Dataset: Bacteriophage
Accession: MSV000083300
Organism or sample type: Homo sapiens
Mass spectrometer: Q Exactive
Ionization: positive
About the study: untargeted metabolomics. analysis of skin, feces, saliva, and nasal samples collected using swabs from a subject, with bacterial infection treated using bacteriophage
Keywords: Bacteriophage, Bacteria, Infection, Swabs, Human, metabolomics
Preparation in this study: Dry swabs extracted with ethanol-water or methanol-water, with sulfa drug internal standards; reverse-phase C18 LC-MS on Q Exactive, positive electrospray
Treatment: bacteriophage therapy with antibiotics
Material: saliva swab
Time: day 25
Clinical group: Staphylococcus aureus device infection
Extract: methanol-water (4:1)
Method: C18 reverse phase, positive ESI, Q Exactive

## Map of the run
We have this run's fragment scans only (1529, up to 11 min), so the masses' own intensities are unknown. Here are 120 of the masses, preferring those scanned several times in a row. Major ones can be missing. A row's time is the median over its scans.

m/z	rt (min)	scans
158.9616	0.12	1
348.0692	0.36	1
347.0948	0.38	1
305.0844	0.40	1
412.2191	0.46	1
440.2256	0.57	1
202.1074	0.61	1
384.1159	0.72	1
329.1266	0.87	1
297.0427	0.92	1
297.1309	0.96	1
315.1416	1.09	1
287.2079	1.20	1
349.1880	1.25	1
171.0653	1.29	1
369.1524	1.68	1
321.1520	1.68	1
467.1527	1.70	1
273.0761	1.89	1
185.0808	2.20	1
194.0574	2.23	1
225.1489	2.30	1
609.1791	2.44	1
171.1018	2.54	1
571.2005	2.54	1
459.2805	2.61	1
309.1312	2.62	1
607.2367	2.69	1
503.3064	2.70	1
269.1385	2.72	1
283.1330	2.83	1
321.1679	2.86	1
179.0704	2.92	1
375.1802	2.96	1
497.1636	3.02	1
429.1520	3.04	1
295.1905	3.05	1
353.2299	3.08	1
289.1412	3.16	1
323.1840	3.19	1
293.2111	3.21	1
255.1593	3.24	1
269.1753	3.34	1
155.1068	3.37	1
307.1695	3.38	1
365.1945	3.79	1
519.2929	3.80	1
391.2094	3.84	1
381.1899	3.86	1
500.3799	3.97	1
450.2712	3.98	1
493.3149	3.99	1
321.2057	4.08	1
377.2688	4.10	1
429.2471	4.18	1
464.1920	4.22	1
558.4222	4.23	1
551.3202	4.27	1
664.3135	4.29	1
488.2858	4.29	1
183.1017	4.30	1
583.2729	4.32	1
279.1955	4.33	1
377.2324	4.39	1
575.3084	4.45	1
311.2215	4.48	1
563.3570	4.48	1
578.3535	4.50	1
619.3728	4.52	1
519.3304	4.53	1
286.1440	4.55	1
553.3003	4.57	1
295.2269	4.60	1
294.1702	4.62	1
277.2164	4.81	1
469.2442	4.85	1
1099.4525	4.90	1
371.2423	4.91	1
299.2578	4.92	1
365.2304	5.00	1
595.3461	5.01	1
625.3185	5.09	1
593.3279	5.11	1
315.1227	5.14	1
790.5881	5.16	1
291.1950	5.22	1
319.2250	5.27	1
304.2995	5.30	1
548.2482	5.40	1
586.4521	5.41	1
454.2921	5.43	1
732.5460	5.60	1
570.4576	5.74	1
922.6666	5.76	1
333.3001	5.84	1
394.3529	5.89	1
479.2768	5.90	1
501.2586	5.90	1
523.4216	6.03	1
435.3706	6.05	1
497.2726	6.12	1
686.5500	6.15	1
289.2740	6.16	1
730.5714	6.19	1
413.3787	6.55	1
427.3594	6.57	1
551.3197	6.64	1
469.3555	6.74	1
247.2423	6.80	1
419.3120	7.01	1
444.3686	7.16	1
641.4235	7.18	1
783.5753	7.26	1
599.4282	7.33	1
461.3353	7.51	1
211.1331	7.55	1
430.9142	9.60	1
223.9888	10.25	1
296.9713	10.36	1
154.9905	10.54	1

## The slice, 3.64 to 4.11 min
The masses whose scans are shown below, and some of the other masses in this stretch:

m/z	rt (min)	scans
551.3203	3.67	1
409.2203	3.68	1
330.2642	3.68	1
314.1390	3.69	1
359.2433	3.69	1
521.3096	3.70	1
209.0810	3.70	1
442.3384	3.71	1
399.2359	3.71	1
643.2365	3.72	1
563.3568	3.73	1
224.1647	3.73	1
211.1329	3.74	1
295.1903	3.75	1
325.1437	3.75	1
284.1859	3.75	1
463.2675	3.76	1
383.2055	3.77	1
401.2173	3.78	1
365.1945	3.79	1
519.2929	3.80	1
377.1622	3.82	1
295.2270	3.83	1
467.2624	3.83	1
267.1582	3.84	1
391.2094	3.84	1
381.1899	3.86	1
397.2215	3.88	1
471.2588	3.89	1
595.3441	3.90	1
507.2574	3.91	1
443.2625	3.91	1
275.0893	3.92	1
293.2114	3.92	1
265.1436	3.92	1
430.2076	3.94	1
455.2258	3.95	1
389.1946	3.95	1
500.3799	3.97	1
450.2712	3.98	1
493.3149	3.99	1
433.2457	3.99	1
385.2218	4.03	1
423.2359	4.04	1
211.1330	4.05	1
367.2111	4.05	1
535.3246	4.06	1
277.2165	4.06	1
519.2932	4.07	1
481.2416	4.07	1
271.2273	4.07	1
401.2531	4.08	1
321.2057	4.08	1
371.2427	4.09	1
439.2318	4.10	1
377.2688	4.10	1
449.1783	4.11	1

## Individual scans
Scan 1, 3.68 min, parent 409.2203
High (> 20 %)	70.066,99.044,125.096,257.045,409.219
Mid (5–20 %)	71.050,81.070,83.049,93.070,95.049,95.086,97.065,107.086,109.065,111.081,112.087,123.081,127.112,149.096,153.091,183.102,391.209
Mass differences fit H2O to 391.209. Small ions: 149.096 C10H13O+, 127.112 C8H15O+, 125.096 C8H13O+, 123.081 C8H11O+, 112.087 C5H10N3+, 111.081 C7H11O+, 109.065 C7H9O+, 107.086 C8H11+, 99.044 C5H7O2+, 97.065 C6H9O+, 95.086 C7H11+, 95.049 C6H7O+, 93.070 C7H9+, 83.049 C5H7O+, 81.070 C6H9+, 71.050 C4H7O+, 70.066 C4H8N+. Possible markers: 70.066 (proline immonium).

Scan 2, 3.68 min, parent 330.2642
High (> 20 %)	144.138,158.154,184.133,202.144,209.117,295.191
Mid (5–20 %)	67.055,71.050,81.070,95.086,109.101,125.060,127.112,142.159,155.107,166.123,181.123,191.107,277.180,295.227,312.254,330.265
Tentative composition C18H36NO4+.
Peaks: m/z 67.055 C5H7+; m/z 71.050 C4H7O+; m/z 81.070 C6H9+; m/z 95.086 C7H11+; m/z 109.101 C8H13+; m/z 125.060 C7H9O2+; m/z 127.112 C8H15O+; m/z 142.159 C9H20N+; m/z 144.138 C8H18NO+; m/z 155.107 C9H15O2+; m/z 158.154 C9H20NO+; m/z 166.123 C10H16NO+; m/z 181.123 C11H17O2+; m/z 184.133 C10H18NO2+; m/z 202.144 C10H20NO3+; m/z 295.227 C18H31O3+ (H2O + NH3 lost); m/z 312.254 C18H34NO3+ (H2O lost); m/z 330.265 precursor

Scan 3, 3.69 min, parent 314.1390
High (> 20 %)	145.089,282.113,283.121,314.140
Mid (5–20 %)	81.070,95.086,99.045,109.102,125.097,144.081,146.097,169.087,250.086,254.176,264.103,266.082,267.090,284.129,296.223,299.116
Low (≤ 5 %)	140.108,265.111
The ion is C18H20NO4+.
Peaks: m/z 81.070 C6H9+; m/z 95.086 C7H11+; m/z 99.045 C5H7O2+; m/z 109.102 C8H13+; m/z 125.097 C8H13O+; m/z 140.108 C8H14NO+; m/z 144.081 C10H10N+; m/z 145.089 C10H11N+•; m/z 146.097 C10H12N+; m/z 169.087 C9H13O3+; m/z 250.086 C16H12NO2+; m/z 264.103 C17H14NO2+; m/z 266.082 C16H12NO3+; m/z 267.090 C16H13NO3+•; m/z 282.113 C17H16NO3+ (CH4O lost); m/z 283.121 C17H17NO3+•; m/z 284.129 C17H18NO3+ (CH2O lost); m/z 314.140 precursor

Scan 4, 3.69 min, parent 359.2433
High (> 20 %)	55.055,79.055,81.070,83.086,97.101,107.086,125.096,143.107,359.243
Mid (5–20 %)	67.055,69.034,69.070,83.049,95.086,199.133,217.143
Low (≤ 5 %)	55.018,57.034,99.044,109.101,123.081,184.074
Tentative formulas, best first: C19H35O6+, score 0.89. The first would be C19H34O6 as [M+H]+. Assuming C19H35O6+: assigned product ions: 217.143 C11H21O4+, 199.133 C11H19O3+, 143.107 C8H15O2+, 125.096 C8H13O+, 109.101 C8H13+, 107.086 C8H11+, 97.101 C7H13+, 95.086 C7H11+, 83.086 C6H11+, 83.049 C5H7O+, 81.070 C6H9+, 79.055 C6H7+, 69.070 C5H9+, 69.034 C4H5O+, 67.055 C5H7+, 57.034 C3H5O+, 55.055 C4H7+.

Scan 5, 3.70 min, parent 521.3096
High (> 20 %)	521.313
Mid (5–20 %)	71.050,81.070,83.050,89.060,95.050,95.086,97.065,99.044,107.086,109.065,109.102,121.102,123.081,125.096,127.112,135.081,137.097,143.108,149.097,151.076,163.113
Tentative composition C29H45O8+. This spectrum alone may not be enough to confirm it.
Peaks: m/z 71.050 C4H7O+; m/z 81.070 C6H9+; m/z 83.050 C5H7O+; m/z 95.050 C6H7O+; m/z 95.086 C7H11+; m/z 97.065 C6H9O+; m/z 99.044 C5H7O2+; m/z 107.086 C8H11+; m/z 109.065 C7H9O+; m/z 109.102 C8H13+; m/z 121.102 C9H13+; m/z 123.081 C8H11O+; m/z 125.096 C8H13O+; m/z 127.112 C8H15O+; m/z 135.081 C9H11O+; m/z 137.097 C9H13O+; m/z 143.108 C8H15O2+; m/z 149.097 C10H13O+; m/z 151.076 C9H11O2+; m/z 163.113 C11H15O+; m/z 521.313 precursor

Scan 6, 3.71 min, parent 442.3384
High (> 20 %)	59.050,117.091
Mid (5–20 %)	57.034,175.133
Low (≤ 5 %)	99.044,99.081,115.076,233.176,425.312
Likely PPG (7), CC(O)COC(C)COC(C)COC(C)COC(C)COC(C)COC(C)CO (C21H44O8, [M+NH4]+). Class: Organooxygen compounds.
Peaks: m/z 57.034 C3H5O+; m/z 59.050 C3H7O+; m/z 117.091 C6H13O2+; m/z 175.133 C9H19O3+
Chance of each structure for C21H44O8 [M+NH4]+: PPG (7), CC(O)COC(C)COC(C)COC(C)COC(C)COC(C)COC(C)CO: 86%; CC(O)COCC(C)OCC(C)OCC(C)OCC(C)OCC(C)OCC(C)O: 3%; not listed: 11%

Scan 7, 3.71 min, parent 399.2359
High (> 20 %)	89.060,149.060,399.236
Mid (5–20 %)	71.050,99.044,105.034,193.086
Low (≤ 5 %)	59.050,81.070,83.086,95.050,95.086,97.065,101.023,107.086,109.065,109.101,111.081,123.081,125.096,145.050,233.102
Likely formula C19H36O7 ([M+Na]+, ion C19H36NaO7+). This scan alone may not settle the call.
Peaks: m/z 71.050 C4H7O+; m/z 89.060 C4H9O2+; m/z 99.044 C5H7O2+; m/z 105.034 C7H5O+; m/z 123.081 C8H11O+; m/z 125.096 C8H13O+; m/z 145.050 C6H9O4+; m/z 149.060 C9H9O2+; m/z 193.086 C11H13O3+; m/z 233.102 C10H17O6+; m/z 399.236 precursor

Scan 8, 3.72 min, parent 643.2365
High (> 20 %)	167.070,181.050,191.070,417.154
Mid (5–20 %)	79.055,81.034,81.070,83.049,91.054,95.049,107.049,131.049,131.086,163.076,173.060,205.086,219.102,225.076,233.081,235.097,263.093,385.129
Likely formula C33H38O13 ([M+H]+, ion C33H39O13+). Class: Furanoid lignans.
Peaks: m/z 79.055 C6H7+; m/z 81.034 C5H5O+; m/z 81.070 C6H9+; m/z 83.049 C5H7O+; m/z 91.054 C7H7+; m/z 95.049 C6H7O+; m/z 107.049 C7H7O+; m/z 131.049 C9H7O+; m/z 131.086 C10H11+; m/z 163.076 C10H11O2+; m/z 167.070 C9H11O3+; m/z 173.060 C11H9O2+; m/z 181.050 C9H9O4+; m/z 191.070 C11H11O3+; m/z 205.086 C12H13O3+; m/z 219.102 C13H15O3+; m/z 225.076 C11H13O5+; m/z 233.081 C13H13O4+; m/z 235.097 C13H15O4+; m/z 263.093 C14H15O5+; m/z 385.129 C21H21O7+; m/z 417.154 C22H25O8+

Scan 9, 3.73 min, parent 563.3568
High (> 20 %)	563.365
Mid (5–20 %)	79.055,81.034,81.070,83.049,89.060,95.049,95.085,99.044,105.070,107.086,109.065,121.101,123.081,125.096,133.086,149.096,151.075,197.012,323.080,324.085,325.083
Small ions: 149.096 C10H13O+, 133.086 C6H13O3+, 125.096 C8H13O+, 123.081 C8H11O+, 121.101 C9H13+, 109.065 C7H9O+, 107.086 C8H11+, 105.070 C8H9+, 99.044 C5H7O2+, 95.085 C7H11+, 95.049 C6H7O+, 89.060 C4H9O2+, 83.049 C5H7O+, 81.070 C6H9+, 81.034 C5H5O+, 79.055 C6H7+. Possible markers: 133.086 (polyethylene glycol unit), 89.060 (polyethylene glycol unit). Tentative formulas, best first: C32H51O8+, score 0.18.

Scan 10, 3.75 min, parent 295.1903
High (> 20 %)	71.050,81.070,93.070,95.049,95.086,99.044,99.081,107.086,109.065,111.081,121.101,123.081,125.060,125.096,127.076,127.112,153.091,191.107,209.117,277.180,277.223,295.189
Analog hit: FA 18:3;O2 | [M+H-H2O]+ | delta +1.9793 | +O -CH2. That gives C17H27O4+. Treat the relationship as a lead only.
Peaks: m/z 71.050 C4H7O+; m/z 81.070 C6H9+; m/z 93.070 C7H9+; m/z 95.049 C6H7O+; m/z 95.086 C7H11+; m/z 99.044 C5H7O2+; m/z 99.081 C6H11O+; m/z 107.086 C8H11+; m/z 109.065 C7H9O+; m/z 111.081 C7H11O+; m/z 121.101 C9H13+; m/z 123.081 C8H11O+; m/z 125.060 C7H9O2+; m/z 125.096 C8H13O+; m/z 127.076 C7H11O2+; m/z 153.091 C9H13O2+; m/z 277.180 C17H25O3+ (H2O lost); m/z 295.189 precursor

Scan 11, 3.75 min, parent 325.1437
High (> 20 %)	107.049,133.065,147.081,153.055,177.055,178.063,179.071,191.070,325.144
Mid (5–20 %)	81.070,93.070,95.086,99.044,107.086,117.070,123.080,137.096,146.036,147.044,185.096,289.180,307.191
The ion is C20H21O4+. This scan alone may not settle the call.
Peaks: m/z 81.070 C6H9+; m/z 93.070 C7H9+; m/z 95.086 C7H11+; m/z 99.044 C5H7O2+; m/z 107.049 C7H7O+; m/z 107.086 C8H11+; m/z 117.070 C9H9+; m/z 123.080 C8H11O+; m/z 133.065 C9H9O+; m/z 137.096 C9H13O+; m/z 146.036 C9H6O2+•; m/z 147.044 C9H7O2+; m/z 147.081 C10H11O+; m/z 153.055 C8H9O3+; m/z 177.055 C10H9O3+; m/z 178.063 C10H10O3+•; m/z 179.071 C10H11O3+; m/z 185.096 C13H13O+; m/z 191.070 C11H11O3+; m/z 325.144 precursor

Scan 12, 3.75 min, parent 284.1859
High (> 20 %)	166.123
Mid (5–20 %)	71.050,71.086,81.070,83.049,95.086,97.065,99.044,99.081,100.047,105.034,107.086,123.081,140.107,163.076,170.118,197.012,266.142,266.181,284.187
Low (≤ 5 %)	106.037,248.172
The ion is C15H26NO4+.
Peaks: m/z 71.050 C4H7O+; m/z 71.086 C5H11+; m/z 81.070 C6H9+; m/z 83.049 C5H7O+; m/z 95.086 C7H11+; m/z 97.065 C6H9O+; m/z 99.044 C5H7O2+; m/z 99.081 C6H11O+; m/z 105.034 C7H5O+; m/z 107.086 C8H11+; m/z 123.081 C8H11O+; m/z 140.107 C8H14NO+; m/z 166.123 C10H16NO+; m/z 170.118 C9H16NO2+; m/z 284.187 precursor

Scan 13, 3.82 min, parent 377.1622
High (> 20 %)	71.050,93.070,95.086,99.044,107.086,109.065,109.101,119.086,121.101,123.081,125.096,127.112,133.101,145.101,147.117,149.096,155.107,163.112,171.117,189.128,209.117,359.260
Small ions: 171.117 C13H15+, 163.112 C11H15O+, 155.107 C9H15O2+, 149.096 C10H13O+, 147.117 C11H15+, 145.101 C11H13+, 133.101 C10H13+, 127.112 C8H15O+, 125.096 C8H13O+, 123.081 C8H11O+, 121.101 C9H13+, 119.086 C9H11+, 109.101 C8H13+, 109.065 C7H9O+, 107.086 C8H11+, 99.044 C5H7O2+, 95.086 C7H11+, 93.070 C7H9+, 71.050 C4H7O+. Tentative formulas, best first: C17H29O7S+, score 0.15.

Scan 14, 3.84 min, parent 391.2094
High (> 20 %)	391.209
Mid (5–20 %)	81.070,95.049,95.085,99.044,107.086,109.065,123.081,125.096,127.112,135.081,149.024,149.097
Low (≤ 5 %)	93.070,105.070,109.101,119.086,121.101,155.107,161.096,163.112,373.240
Likely formula C20H32O6 ([M+Na]+, ion C20H32NaO6+).
Peaks: m/z 81.070 C6H9+; m/z 93.070 C7H9+; m/z 95.049 C6H7O+; m/z 95.085 C7H11+; m/z 99.044 C5H7O2+; m/z 105.070 C8H9+; m/z 107.086 C8H11+; m/z 109.065 C7H9O+; m/z 109.101 C8H13+; m/z 119.086 C9H11+; m/z 121.101 C9H13+; m/z 123.081 C8H11O+; m/z 125.096 C8H13O+; m/z 127.112 C8H15O+; m/z 135.081 C9H11O+; m/z 149.024 C8H5O3+; m/z 149.097 C10H13O+; m/z 155.107 C9H15O2+; m/z 161.096 C11H13O+; m/z 163.112 C11H15O+; m/z 391.209 precursor

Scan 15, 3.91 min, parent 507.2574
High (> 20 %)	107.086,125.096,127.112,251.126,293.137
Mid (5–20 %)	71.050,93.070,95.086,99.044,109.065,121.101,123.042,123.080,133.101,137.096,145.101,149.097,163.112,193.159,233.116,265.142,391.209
Small ions: 149.097 C10H13O+, 145.101 C11H13+, 137.096 C9H13O+, 133.101 C10H13+, 127.112 C8H15O+, 125.096 C8H13O+, 123.080 C8H11O+, 121.101 C9H13+, 109.065 C7H9O+, 107.086 C8H11+, 99.044 C5H7O2+, 95.086 C7H11+, 93.070 C7H9+, 71.050 C4H7O+. Tentative formulas, best first: C25H40NaO9+, score 0.28.

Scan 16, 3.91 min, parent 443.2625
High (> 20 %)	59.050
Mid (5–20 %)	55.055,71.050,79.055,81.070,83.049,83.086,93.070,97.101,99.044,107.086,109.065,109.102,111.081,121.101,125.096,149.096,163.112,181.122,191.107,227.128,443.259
Small ions: 163.112 C11H15O+, 149.096 C10H13O+, 125.096 C8H13O+, 121.101 C9H13+, 111.081 C7H11O+, 109.102 C8H13+, 109.065 C7H9O+, 107.086 C8H11+, 99.044 C5H7O2+, 97.101 C7H13+, 93.070 C7H9+, 83.086 C6H11+, 83.049 C5H7O+, 81.070 C6H9+, 79.055 C6H7+, 71.050 C4H7O+, 59.050 C3H7O+, 55.055 C4H7+.

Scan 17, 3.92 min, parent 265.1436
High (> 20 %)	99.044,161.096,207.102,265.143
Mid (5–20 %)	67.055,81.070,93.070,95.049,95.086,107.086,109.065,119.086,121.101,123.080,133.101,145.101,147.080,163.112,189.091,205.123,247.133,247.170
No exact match. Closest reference: Dihydroartemisinin, CC1CCC2C(C)C(O)OC3OC4(C)CCC1C32OO4 ([M+H-2H2O]+ 249.1485), shifted by +15.9949 (+O). That gives C15H21O4+. The formula is firmer than the structure.
Peaks: m/z 67.055 C5H7+; m/z 81.070 C6H9+; m/z 93.070 C7H9+; m/z 95.049 C6H7O+; m/z 95.086 C7H11+; m/z 99.044 C5H7O2+; m/z 107.086 C8H11+; m/z 109.065 C7H9O+; m/z 119.086 C9H11+; m/z 121.101 C9H13+; m/z 123.080 C8H11O+; m/z 133.101 C10H13+; m/z 145.101 C11H13+; m/z 147.080 C10H11O+; m/z 161.096 C11H13O+; m/z 163.112 C11H15O+; m/z 189.091 C12H13O2+ (C3H8O2 lost); m/z 205.123 C13H17O2+ (C2H4O2 lost); m/z 207.102 C12H15O3+ (C3H6O lost); m/z 247.133 C15H19O3+ (H2O lost); m/z 265.143 precursor

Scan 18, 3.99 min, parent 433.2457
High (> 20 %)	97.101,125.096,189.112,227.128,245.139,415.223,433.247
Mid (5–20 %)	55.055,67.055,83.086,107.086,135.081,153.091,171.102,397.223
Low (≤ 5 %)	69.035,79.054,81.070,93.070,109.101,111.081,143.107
Tentative composition C21H37O9+.
Peaks: m/z 79.054 C6H7+; m/z 81.070 C6H9+; m/z 83.086 C6H11+; m/z 97.101 C7H13+; m/z 107.086 C8H11+; m/z 125.096 C8H13O+; m/z 135.081 C9H11O+; m/z 143.107 C8H15O2+; m/z 153.091 C9H13O2+; m/z 171.102 C9H15O3+; m/z 189.112 C9H17O4+; m/z 227.128 C12H19O4+; m/z 245.139 C12H21O5+; m/z 397.223 C21H33O7+ (2 H2O lost); m/z 433.247 precursor

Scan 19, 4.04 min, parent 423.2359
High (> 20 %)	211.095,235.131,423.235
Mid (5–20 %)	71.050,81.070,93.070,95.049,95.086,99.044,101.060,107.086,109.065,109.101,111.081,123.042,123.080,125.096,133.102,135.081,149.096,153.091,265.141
Likely formula C21H36O7 ([M+Na]+, ion C21H36NaO7+).
Peaks: m/z 71.050 C4H7O+; m/z 81.070 C6H9+; m/z 93.070 C7H9+; m/z 95.049 C6H7O+; m/z 95.086 C7H11+; m/z 99.044 C5H7O2+; m/z 101.060 C5H9O2+; m/z 107.086 C8H11+; m/z 109.065 C7H9O+; m/z 109.101 C8H13+; m/z 111.081 C7H11O+; m/z 123.042 C5H8NaO2+; m/z 123.080 C8H11O+; m/z 125.096 C8H13O+; m/z 133.102 C10H13+; m/z 135.081 C9H11O+; m/z 149.096 C10H13O+; m/z 153.091 C9H13O2+; m/z 211.095 C9H16NaO4+; m/z 235.131 C12H20NaO3+; m/z 265.141 C13H22NaO4+; m/z 423.235 precursor

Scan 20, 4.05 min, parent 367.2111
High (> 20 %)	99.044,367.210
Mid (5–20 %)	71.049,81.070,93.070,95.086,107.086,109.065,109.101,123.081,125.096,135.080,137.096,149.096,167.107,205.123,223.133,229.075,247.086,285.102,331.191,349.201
Level 4: C20H31O6+.
Peaks: m/z 71.049 C4H7O+; m/z 81.070 C6H9+; m/z 93.070 C7H9+; m/z 95.086 C7H11+; m/z 99.044 C5H7O2+; m/z 107.086 C8H11+; m/z 109.065 C7H9O+; m/z 109.101 C8H13+; m/z 123.081 C8H11O+; m/z 125.096 C8H13O+; m/z 135.080 C9H11O+; m/z 137.096 C9H13O+; m/z 149.096 C10H13O+; m/z 167.107 C10H15O2+; m/z 205.123 C13H17O2+; m/z 223.133 C13H19O3+; m/z 331.191 C20H27O4+ (2 H2O lost); m/z 349.201 C20H29O5+ (H2O lost); m/z 367.210 precursor

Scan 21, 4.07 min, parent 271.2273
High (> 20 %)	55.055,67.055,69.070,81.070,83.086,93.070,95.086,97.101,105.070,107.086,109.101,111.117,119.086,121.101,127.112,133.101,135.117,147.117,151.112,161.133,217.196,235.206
Level 3: related to the [M+H]+ ion of 16-hydroxypalmitic acid, O=C(O)CCCCCCCCCCCCCCCO, with -H2 (-2.0157 Da). That gives C16H30O3 ([M+H]+). Treat the relationship as a lead only.
Peaks: m/z 55.055 C4H7+; m/z 67.055 C5H7+; m/z 69.070 C5H9+; m/z 81.070 C6H9+; m/z 83.086 C6H11+; m/z 93.070 C7H9+; m/z 95.086 C7H11+; m/z 97.101 C7H13+; m/z 105.070 C8H9+; m/z 107.086 C8H11+; m/z 109.101 C8H13+; m/z 111.117 C8H15+; m/z 119.086 C9H11+; m/z 121.101 C9H13+; m/z 133.101 C10H13+; m/z 135.117 C10H15+; m/z 147.117 C11H15+; m/z 217.196 C16H25+ (3 H2O lost); m/z 235.206 C16H27O+ (2 H2O lost)

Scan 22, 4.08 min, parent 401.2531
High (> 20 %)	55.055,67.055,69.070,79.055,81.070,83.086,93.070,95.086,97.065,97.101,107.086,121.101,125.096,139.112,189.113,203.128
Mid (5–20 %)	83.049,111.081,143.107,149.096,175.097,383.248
Elutes with scan 19, and the two masses fit one molecule, C21H36O7, as [M+Na]+ there and [M+H]+ here. [M+H]+ of C21H36O7. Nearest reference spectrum Bonactin, CCC(O)CC1CCC(C(C)C(=O)OC(C)CC2CCC(C(C)C(=O)O)O2)O1; the fit is partial, so an isomer is as likely.
Peaks: m/z 55.055 C4H7+; m/z 67.055 C5H7+; m/z 69.070 C5H9+; m/z 79.055 C6H7+; m/z 81.070 C6H9+; m/z 83.049 C5H7O+; m/z 83.086 C6H11+; m/z 93.070 C7H9+; m/z 95.086 C7H11+; m/z 97.065 C6H9O+; m/z 97.101 C7H13+; m/z 107.086 C8H11+; m/z 111.081 C7H11O+; m/z 121.101 C9H13+; m/z 125.096 C8H13O+; m/z 139.112 C9H15O+; m/z 143.107 C8H15O2+; m/z 149.096 C10H13O+

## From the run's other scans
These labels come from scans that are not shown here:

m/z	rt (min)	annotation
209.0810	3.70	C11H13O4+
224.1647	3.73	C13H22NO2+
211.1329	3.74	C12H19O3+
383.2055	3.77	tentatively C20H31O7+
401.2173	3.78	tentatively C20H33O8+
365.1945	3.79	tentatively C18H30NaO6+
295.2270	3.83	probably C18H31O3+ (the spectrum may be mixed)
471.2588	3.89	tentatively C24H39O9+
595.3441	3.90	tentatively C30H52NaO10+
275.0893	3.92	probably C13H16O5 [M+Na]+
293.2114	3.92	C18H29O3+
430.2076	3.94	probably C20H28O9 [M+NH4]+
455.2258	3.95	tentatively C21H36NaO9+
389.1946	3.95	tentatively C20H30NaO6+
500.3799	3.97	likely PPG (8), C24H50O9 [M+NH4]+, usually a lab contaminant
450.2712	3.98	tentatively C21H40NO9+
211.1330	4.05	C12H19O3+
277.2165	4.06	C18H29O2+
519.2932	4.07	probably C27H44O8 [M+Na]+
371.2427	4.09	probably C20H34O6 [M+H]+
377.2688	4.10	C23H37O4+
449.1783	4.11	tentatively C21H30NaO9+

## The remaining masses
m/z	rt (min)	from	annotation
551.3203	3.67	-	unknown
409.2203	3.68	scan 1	unknown
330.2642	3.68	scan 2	tentatively C18H36NO4+
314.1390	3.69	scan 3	C18H20NO4+
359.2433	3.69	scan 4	unknown
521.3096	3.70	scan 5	tentatively C29H45O8+
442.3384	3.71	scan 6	likely PPG (7), C21H44O8 [M+NH4]+, usually a lab contaminant
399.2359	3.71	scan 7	probably C19H36O7 [M+Na]+
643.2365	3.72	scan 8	probably C33H38O13 [M+H]+
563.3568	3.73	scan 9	unknown
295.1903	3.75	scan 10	C17H27O4+
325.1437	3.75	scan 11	probably C20H21O4+
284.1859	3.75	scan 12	C15H26NO4+
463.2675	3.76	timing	probably [M+K]+ of the molecule that gives 442.3384 (likely PPG (7)), usually a lab contaminant
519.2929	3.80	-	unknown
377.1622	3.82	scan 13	unknown
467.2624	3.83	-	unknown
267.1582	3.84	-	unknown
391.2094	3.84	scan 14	probably C20H32O6 [M+Na]+
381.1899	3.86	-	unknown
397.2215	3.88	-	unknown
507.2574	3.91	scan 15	unknown
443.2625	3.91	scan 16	unknown
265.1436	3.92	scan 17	C15H21O4+
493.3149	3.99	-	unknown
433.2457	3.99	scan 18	tentatively C21H37O9+
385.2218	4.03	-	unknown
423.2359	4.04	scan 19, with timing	probably [M+Na]+ of the molecule that gives 401.2531 (tentatively Bonactin or an isomer)
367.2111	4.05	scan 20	C20H31O6+
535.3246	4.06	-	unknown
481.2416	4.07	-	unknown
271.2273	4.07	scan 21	probably C16H30O3 [M+H]+
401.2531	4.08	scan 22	tentatively Bonactin or an isomer, C21H36O7 [M+H]+
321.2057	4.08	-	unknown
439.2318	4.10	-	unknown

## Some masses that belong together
- At 3.71 min, 2 masses probably come from one molecule, likely PPG (7) (C21H44O8), usually a lab contaminant: 442.3384 [M+NH4]+ and 463.2675 [M+K]+.
- At 4.08 min, 2 masses probably come from one molecule, tentatively Bonactin or an isomer (C21H36O7): 401.2531 [M+H]+ and 423.2359 [M+Na]+.